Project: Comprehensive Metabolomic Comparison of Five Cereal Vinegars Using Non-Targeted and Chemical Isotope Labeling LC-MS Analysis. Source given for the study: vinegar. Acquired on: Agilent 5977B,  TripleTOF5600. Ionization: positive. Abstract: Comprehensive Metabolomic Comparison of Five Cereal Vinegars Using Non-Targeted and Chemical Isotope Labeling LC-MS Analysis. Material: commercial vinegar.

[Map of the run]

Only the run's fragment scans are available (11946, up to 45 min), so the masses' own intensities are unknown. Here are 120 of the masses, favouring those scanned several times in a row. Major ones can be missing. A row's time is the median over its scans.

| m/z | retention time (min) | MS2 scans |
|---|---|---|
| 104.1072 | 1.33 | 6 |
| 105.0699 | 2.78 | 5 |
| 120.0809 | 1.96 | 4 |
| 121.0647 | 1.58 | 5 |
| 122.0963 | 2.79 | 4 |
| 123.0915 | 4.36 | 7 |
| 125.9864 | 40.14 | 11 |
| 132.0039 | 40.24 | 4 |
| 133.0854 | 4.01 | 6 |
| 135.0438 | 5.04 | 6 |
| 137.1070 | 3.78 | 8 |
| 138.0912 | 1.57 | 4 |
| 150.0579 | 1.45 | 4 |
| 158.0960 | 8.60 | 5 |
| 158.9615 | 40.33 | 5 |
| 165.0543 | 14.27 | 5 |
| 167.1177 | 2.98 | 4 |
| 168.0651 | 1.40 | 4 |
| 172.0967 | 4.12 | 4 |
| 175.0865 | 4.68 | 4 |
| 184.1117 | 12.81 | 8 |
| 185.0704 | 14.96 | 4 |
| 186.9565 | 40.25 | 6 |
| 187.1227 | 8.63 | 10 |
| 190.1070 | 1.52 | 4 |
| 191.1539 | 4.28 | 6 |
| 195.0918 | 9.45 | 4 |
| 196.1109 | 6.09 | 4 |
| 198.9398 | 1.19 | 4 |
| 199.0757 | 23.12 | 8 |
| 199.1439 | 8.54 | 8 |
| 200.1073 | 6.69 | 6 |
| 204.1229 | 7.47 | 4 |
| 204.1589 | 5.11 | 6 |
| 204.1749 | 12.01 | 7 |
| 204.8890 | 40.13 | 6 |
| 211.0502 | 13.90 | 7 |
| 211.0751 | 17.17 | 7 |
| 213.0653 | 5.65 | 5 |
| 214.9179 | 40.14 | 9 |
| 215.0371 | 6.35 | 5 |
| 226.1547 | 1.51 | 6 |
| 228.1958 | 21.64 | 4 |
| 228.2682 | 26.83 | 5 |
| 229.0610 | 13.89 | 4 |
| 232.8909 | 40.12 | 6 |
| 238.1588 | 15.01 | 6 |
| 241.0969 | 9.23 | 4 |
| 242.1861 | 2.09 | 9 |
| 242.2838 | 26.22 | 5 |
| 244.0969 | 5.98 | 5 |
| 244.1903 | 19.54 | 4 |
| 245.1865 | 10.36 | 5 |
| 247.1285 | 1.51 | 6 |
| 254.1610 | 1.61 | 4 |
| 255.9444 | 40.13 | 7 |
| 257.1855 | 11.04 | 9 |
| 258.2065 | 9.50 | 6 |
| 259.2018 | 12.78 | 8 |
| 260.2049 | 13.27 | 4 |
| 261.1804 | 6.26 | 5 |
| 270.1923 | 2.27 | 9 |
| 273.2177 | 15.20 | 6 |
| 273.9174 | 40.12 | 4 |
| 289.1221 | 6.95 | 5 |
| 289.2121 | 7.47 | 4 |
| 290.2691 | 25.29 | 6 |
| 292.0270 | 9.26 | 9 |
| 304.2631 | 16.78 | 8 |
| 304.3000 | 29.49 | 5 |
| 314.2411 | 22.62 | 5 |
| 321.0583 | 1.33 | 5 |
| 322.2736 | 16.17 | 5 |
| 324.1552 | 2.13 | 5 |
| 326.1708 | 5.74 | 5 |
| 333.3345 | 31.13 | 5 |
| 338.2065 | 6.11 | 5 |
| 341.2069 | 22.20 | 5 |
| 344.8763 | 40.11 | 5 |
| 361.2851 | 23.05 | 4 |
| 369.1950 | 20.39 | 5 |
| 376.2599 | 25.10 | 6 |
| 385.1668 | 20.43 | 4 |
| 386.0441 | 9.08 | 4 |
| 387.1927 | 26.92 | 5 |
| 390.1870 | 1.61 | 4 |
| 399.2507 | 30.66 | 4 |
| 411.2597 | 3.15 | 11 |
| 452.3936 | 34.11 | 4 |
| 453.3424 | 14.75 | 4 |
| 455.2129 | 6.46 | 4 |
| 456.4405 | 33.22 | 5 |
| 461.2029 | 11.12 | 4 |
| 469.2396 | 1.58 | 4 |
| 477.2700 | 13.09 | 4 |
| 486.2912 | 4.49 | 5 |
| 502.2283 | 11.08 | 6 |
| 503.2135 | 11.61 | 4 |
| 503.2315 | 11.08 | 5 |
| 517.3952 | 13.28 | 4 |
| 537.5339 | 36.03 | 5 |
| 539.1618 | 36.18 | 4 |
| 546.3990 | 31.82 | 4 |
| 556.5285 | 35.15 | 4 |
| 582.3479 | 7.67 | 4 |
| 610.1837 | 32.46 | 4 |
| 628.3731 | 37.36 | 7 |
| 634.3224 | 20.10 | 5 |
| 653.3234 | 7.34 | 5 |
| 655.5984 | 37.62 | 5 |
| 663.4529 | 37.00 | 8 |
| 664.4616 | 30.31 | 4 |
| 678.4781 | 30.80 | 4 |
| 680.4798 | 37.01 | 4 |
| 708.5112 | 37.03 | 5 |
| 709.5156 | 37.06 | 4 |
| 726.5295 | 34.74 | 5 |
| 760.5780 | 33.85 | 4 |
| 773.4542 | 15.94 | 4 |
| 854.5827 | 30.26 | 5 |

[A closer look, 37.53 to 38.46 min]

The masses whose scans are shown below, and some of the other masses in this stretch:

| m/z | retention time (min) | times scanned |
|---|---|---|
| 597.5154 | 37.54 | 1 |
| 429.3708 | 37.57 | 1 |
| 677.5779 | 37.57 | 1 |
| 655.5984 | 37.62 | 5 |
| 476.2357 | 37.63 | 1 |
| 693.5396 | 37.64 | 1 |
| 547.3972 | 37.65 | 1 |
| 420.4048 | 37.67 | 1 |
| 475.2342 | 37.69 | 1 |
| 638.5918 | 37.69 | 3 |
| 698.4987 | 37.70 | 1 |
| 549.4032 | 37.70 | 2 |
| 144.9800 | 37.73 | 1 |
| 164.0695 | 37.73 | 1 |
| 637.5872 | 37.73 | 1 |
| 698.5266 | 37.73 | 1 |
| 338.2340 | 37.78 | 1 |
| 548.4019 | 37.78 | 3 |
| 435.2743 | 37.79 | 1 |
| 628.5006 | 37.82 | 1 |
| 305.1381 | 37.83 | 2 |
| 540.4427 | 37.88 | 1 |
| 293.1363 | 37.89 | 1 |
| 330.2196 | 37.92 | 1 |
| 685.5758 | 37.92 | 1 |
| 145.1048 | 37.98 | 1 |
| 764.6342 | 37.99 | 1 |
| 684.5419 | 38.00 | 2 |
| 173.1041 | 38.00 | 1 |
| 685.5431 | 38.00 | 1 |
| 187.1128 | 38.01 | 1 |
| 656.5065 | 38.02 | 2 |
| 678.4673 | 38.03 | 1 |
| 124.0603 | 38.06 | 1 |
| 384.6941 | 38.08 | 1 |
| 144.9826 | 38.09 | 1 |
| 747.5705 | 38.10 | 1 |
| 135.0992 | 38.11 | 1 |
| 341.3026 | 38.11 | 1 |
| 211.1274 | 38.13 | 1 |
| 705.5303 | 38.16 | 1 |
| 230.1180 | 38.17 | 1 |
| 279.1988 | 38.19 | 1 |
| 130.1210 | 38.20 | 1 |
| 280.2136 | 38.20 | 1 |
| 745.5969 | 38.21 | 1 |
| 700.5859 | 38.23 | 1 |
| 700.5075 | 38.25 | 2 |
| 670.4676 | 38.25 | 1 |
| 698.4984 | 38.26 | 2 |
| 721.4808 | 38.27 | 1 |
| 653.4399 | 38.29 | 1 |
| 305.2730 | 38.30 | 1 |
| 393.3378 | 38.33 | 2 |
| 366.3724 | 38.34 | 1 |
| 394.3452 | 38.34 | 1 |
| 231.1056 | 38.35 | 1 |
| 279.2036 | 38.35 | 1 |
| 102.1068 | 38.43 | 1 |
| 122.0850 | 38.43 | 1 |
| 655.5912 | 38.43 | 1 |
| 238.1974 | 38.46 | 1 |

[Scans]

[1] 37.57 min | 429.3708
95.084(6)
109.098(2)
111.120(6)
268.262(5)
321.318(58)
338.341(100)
Tentative formulas, best first: C24H49N2O4+ 0.15.

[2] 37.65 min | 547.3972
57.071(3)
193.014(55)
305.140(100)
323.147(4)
C33H55O6+; most likely C33H54O6 as [M+H]+. No structure assigned. Estimated probability 0.99.
Assigned peaks: 193.014 = C9H5O5+; 305.140 = C17H21O5+

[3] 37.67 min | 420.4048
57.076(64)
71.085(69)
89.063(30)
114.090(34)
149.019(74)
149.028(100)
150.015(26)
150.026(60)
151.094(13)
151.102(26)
Best ion formula, uncertain: C24H54NO4+.

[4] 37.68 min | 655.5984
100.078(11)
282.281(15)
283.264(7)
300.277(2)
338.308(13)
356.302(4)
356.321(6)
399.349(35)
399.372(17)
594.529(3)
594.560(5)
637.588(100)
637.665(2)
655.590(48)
Neutral losses: H2O to 637.588. Tentative formulas, best first: C39H79N2O5+ 0.72. Top candidate: [M+H]+ of C39H78N2O5. Assuming C39H79N2O5+: assigned ions: 637.588 C39H77N2O4+, 399.349 C24H47O4+, 338.308 C21H40NO2+, 283.264 C18H35O2+, 282.281 C18H36NO+.

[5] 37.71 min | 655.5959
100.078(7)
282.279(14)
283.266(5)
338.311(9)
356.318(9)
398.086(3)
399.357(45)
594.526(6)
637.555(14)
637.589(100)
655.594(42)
C39H79N2O5+; most likely C39H78N2O5 as [M+H]+. No structure assigned. Estimated probability 0.97. Class: Fatty Acyls.
Structure candidates for C39H78N2O5 [M+H]+, most likely first: 0.47 CCCCCCCCCCCCCCCC(=O)N(CCO)CC(O)CN(CCO)C(=O)CCCCCCCCCCCCCCC; 0.13 CCCCCCCCCCCCCCCC(=O)N(CCO)C(C(C)O)N(CCO)C(=O)CCCCCCCCCCCCCCC; 0.40 other
Assigned peaks: 282.279 = C18H36NO+; 283.266 = C18H35O2+; 356.318 = C21H42NO3+; 399.357 = C23H47N2O3+; 637.589 = C39H77N2O4+ (H2O lost); 655.594 = C39H79N2O5+ precursor

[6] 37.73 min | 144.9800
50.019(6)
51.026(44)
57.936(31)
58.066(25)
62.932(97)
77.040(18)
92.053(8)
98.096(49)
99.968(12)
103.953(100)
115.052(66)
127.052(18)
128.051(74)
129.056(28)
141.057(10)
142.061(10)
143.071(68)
Unassigned.

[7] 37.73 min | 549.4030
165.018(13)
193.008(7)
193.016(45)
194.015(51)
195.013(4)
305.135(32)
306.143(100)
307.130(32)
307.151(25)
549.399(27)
Best ion formula, uncertain: C33H55O6+. The selected precursor is its M+2 isotope peak.

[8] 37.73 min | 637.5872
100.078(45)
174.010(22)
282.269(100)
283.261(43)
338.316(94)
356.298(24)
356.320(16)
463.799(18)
Best ion formula, uncertain: C39H77N2O4+. Another ion of the same compound would help confirm this.

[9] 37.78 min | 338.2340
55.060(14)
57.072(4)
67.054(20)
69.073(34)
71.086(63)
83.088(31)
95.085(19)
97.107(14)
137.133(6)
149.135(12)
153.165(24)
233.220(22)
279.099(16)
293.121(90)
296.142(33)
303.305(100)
Fragments with one fitting formula: 153.165 C11H21+, 137.133 C10H17+, 71.086 C5H11+, 67.054 C5H7+.

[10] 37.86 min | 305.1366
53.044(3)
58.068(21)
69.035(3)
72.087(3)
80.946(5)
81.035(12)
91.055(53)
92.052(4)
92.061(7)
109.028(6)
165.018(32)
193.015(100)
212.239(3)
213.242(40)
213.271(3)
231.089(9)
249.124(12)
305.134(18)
Best ion formula, uncertain: C17H21O5+.

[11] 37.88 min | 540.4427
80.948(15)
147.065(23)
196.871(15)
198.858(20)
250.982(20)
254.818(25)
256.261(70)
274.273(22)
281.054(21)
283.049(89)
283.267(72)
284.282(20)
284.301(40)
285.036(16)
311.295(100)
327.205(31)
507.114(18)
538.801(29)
No annotation.

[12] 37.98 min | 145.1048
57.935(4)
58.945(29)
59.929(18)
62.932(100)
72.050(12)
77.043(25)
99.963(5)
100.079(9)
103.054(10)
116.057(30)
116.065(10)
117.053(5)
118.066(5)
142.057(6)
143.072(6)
Neutral losses: C5H8 to 77.043.

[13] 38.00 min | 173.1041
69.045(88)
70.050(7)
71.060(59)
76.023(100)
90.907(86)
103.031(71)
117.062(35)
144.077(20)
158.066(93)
Fragments with one fitting formula: 71.060 C3H7N2+, 69.045 C3H5N2+.

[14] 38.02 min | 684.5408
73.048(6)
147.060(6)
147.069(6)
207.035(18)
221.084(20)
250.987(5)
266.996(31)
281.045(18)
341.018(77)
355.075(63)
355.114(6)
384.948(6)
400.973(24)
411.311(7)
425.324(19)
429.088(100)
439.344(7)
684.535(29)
Reads as siloxane background ion. Estimated probability 0.95.

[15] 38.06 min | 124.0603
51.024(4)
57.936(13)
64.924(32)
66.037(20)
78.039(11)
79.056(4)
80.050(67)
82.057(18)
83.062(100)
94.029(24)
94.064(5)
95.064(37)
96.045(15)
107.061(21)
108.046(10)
Best ion formula, uncertain: C3H10NO4+. Some main peaks are unassigned, so the spectrum may be mixed.

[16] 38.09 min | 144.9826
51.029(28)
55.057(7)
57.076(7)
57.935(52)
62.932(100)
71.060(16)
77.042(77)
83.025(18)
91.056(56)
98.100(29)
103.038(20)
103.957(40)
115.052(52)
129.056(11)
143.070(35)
Best ion formula, uncertain: C5H2N2NaS+.

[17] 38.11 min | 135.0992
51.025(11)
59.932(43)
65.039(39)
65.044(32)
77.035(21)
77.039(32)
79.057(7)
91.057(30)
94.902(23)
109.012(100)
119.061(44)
Unknown.

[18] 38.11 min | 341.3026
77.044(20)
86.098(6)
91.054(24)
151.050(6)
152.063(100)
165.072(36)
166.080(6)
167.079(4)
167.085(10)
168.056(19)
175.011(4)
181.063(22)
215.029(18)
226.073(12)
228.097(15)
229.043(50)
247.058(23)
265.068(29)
Fragments with one fitting formula: 91.054 C7H7+, 86.098 C5H12N+. Commonly read as 91.054 (benzyl or tropylium), though other structures fit.

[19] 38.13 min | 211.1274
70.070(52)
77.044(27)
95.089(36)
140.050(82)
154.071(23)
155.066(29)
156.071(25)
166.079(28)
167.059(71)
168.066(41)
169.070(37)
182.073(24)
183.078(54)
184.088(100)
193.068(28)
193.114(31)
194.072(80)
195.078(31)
Neutral losses: C4H8 to 155.066.

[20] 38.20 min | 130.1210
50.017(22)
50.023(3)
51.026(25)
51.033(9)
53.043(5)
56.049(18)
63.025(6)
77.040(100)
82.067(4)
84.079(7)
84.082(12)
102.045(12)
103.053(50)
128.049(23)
Fragments with one fitting formula: 56.049 C3H6N+.

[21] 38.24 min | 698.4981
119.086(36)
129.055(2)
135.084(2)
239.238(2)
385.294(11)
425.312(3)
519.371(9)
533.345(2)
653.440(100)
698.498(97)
Neutral losses: C2H7N to 653.440. Fragments with one fitting formula: 119.086 C9H11+.

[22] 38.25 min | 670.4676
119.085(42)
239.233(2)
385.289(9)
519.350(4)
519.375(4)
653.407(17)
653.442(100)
C40H64NO7+; most likely C40H60O7 as [M+NH4]+. No structure assigned. Estimated probability 0.77.
Assigned peaks: 119.085 = C9H11+; 653.442 = C40H61O7+ (NH3 lost)

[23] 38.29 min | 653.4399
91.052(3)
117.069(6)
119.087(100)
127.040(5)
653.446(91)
Appears at about the same time as scan 22, and together they fit one molecule, C40H60O7, as [M+NH4]+ there and [M+H]+ here. That would make the ion C40H61O7+.
Assigned peaks: 117.069 = C9H9+; 119.087 = C9H11+; 653.446 = C40H61O7+ precursor

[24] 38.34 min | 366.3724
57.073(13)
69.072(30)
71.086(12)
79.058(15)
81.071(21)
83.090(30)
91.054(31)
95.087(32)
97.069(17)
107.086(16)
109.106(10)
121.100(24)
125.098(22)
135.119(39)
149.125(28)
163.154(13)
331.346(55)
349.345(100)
Fragments with one fitting formula: 107.086 C8H11+, 95.087 C7H11+, 91.054 C7H7+, 81.071 C6H9+, 71.086 C5H11+. Commonly read as 91.054 (benzyl or tropylium), though other structures fit.

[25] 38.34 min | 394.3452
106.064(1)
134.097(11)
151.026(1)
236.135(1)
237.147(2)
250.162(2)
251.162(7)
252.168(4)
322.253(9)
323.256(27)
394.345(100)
[M+H]+ of C28H43N, probably DODPA, CC(C)(C)CC(C)(C)c1ccc(Nc2ccc(C(C)(C)CC(C)(C)C)cc2)cc1.

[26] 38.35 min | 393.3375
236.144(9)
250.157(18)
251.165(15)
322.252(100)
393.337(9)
Tentative formulas, best first: C25H45O3+ 0.41.

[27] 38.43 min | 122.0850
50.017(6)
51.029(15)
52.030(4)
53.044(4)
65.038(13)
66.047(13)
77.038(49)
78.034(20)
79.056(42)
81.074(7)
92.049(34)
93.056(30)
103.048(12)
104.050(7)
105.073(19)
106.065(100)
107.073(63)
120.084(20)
Fragments with one fitting formula: 78.034 C5H4N+.

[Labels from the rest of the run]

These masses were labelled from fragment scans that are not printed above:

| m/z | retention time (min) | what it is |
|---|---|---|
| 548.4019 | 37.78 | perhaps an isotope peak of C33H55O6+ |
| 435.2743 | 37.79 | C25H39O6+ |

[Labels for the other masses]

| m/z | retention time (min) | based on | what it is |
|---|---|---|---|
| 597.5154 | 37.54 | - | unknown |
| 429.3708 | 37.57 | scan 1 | unknown |
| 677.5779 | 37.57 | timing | probably [M+Na]+ of the molecule that gives 655.5984 (C39H78N2O5) |
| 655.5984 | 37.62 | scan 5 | probably C39H78N2O5 [M+H]+ |
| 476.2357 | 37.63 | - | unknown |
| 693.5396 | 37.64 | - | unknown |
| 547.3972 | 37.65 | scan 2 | probably C33H54O6 [M+H]+ |
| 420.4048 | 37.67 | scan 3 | tentatively C24H54NO4+ |
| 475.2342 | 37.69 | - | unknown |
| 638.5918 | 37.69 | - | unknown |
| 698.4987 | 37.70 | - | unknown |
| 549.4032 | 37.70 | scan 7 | perhaps an isotope peak of C33H55O6+ |
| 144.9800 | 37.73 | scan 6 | unknown |
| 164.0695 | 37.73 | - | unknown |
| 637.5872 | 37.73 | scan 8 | tentatively C39H77N2O4+ |
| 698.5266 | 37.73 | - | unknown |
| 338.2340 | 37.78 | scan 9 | unknown |
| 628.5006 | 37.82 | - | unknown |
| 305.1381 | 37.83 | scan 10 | tentatively C17H21O5+ |
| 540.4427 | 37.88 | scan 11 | unknown |
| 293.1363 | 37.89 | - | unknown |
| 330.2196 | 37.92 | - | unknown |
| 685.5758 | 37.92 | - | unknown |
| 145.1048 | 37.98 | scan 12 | unknown |
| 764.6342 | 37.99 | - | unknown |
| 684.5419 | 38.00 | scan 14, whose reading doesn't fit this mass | unknown |
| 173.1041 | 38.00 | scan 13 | unknown |
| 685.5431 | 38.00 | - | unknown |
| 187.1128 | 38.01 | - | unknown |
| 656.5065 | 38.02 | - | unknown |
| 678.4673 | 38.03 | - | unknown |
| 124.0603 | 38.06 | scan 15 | tentatively C3H10NO4+ (the spectrum may be mixed) |
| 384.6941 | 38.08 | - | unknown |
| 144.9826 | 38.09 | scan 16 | tentatively C5H2N2NaS+ |
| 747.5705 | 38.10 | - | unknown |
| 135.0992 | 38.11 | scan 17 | unknown |
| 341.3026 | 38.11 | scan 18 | unknown |
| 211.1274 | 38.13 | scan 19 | unknown |
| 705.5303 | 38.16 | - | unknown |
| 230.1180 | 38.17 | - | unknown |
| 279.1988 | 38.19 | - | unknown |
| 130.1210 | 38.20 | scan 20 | unknown |
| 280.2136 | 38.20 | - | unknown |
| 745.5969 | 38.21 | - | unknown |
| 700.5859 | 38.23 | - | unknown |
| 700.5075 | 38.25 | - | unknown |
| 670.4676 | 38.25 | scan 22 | probably C40H60O7 [M+NH4]+ |
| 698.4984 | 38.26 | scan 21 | unknown |
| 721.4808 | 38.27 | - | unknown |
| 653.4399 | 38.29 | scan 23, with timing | probably [M+H]+ of the molecule that gives 670.4676 (C40H60O7) |
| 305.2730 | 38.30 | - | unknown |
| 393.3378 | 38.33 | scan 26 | unknown |
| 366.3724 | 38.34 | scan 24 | unknown |
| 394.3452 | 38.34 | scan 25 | likely DODPA, C28H43N [M+H]+, usually a lab contaminant |
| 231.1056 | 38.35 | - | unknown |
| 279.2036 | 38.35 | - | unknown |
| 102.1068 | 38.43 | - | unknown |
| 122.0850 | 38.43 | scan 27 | unknown |
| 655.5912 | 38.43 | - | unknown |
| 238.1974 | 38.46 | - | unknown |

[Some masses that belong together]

- At 37.62 min, 2 masses probably come from one molecule, C39H78N2O5: 655.5984 [M+H]+ and 677.5779 [M+Na]+.
- At 38.25 min, 2 masses probably come from one molecule, C40H60O7: 670.4676 [M+NH4]+ and 653.4399 [M+H]+.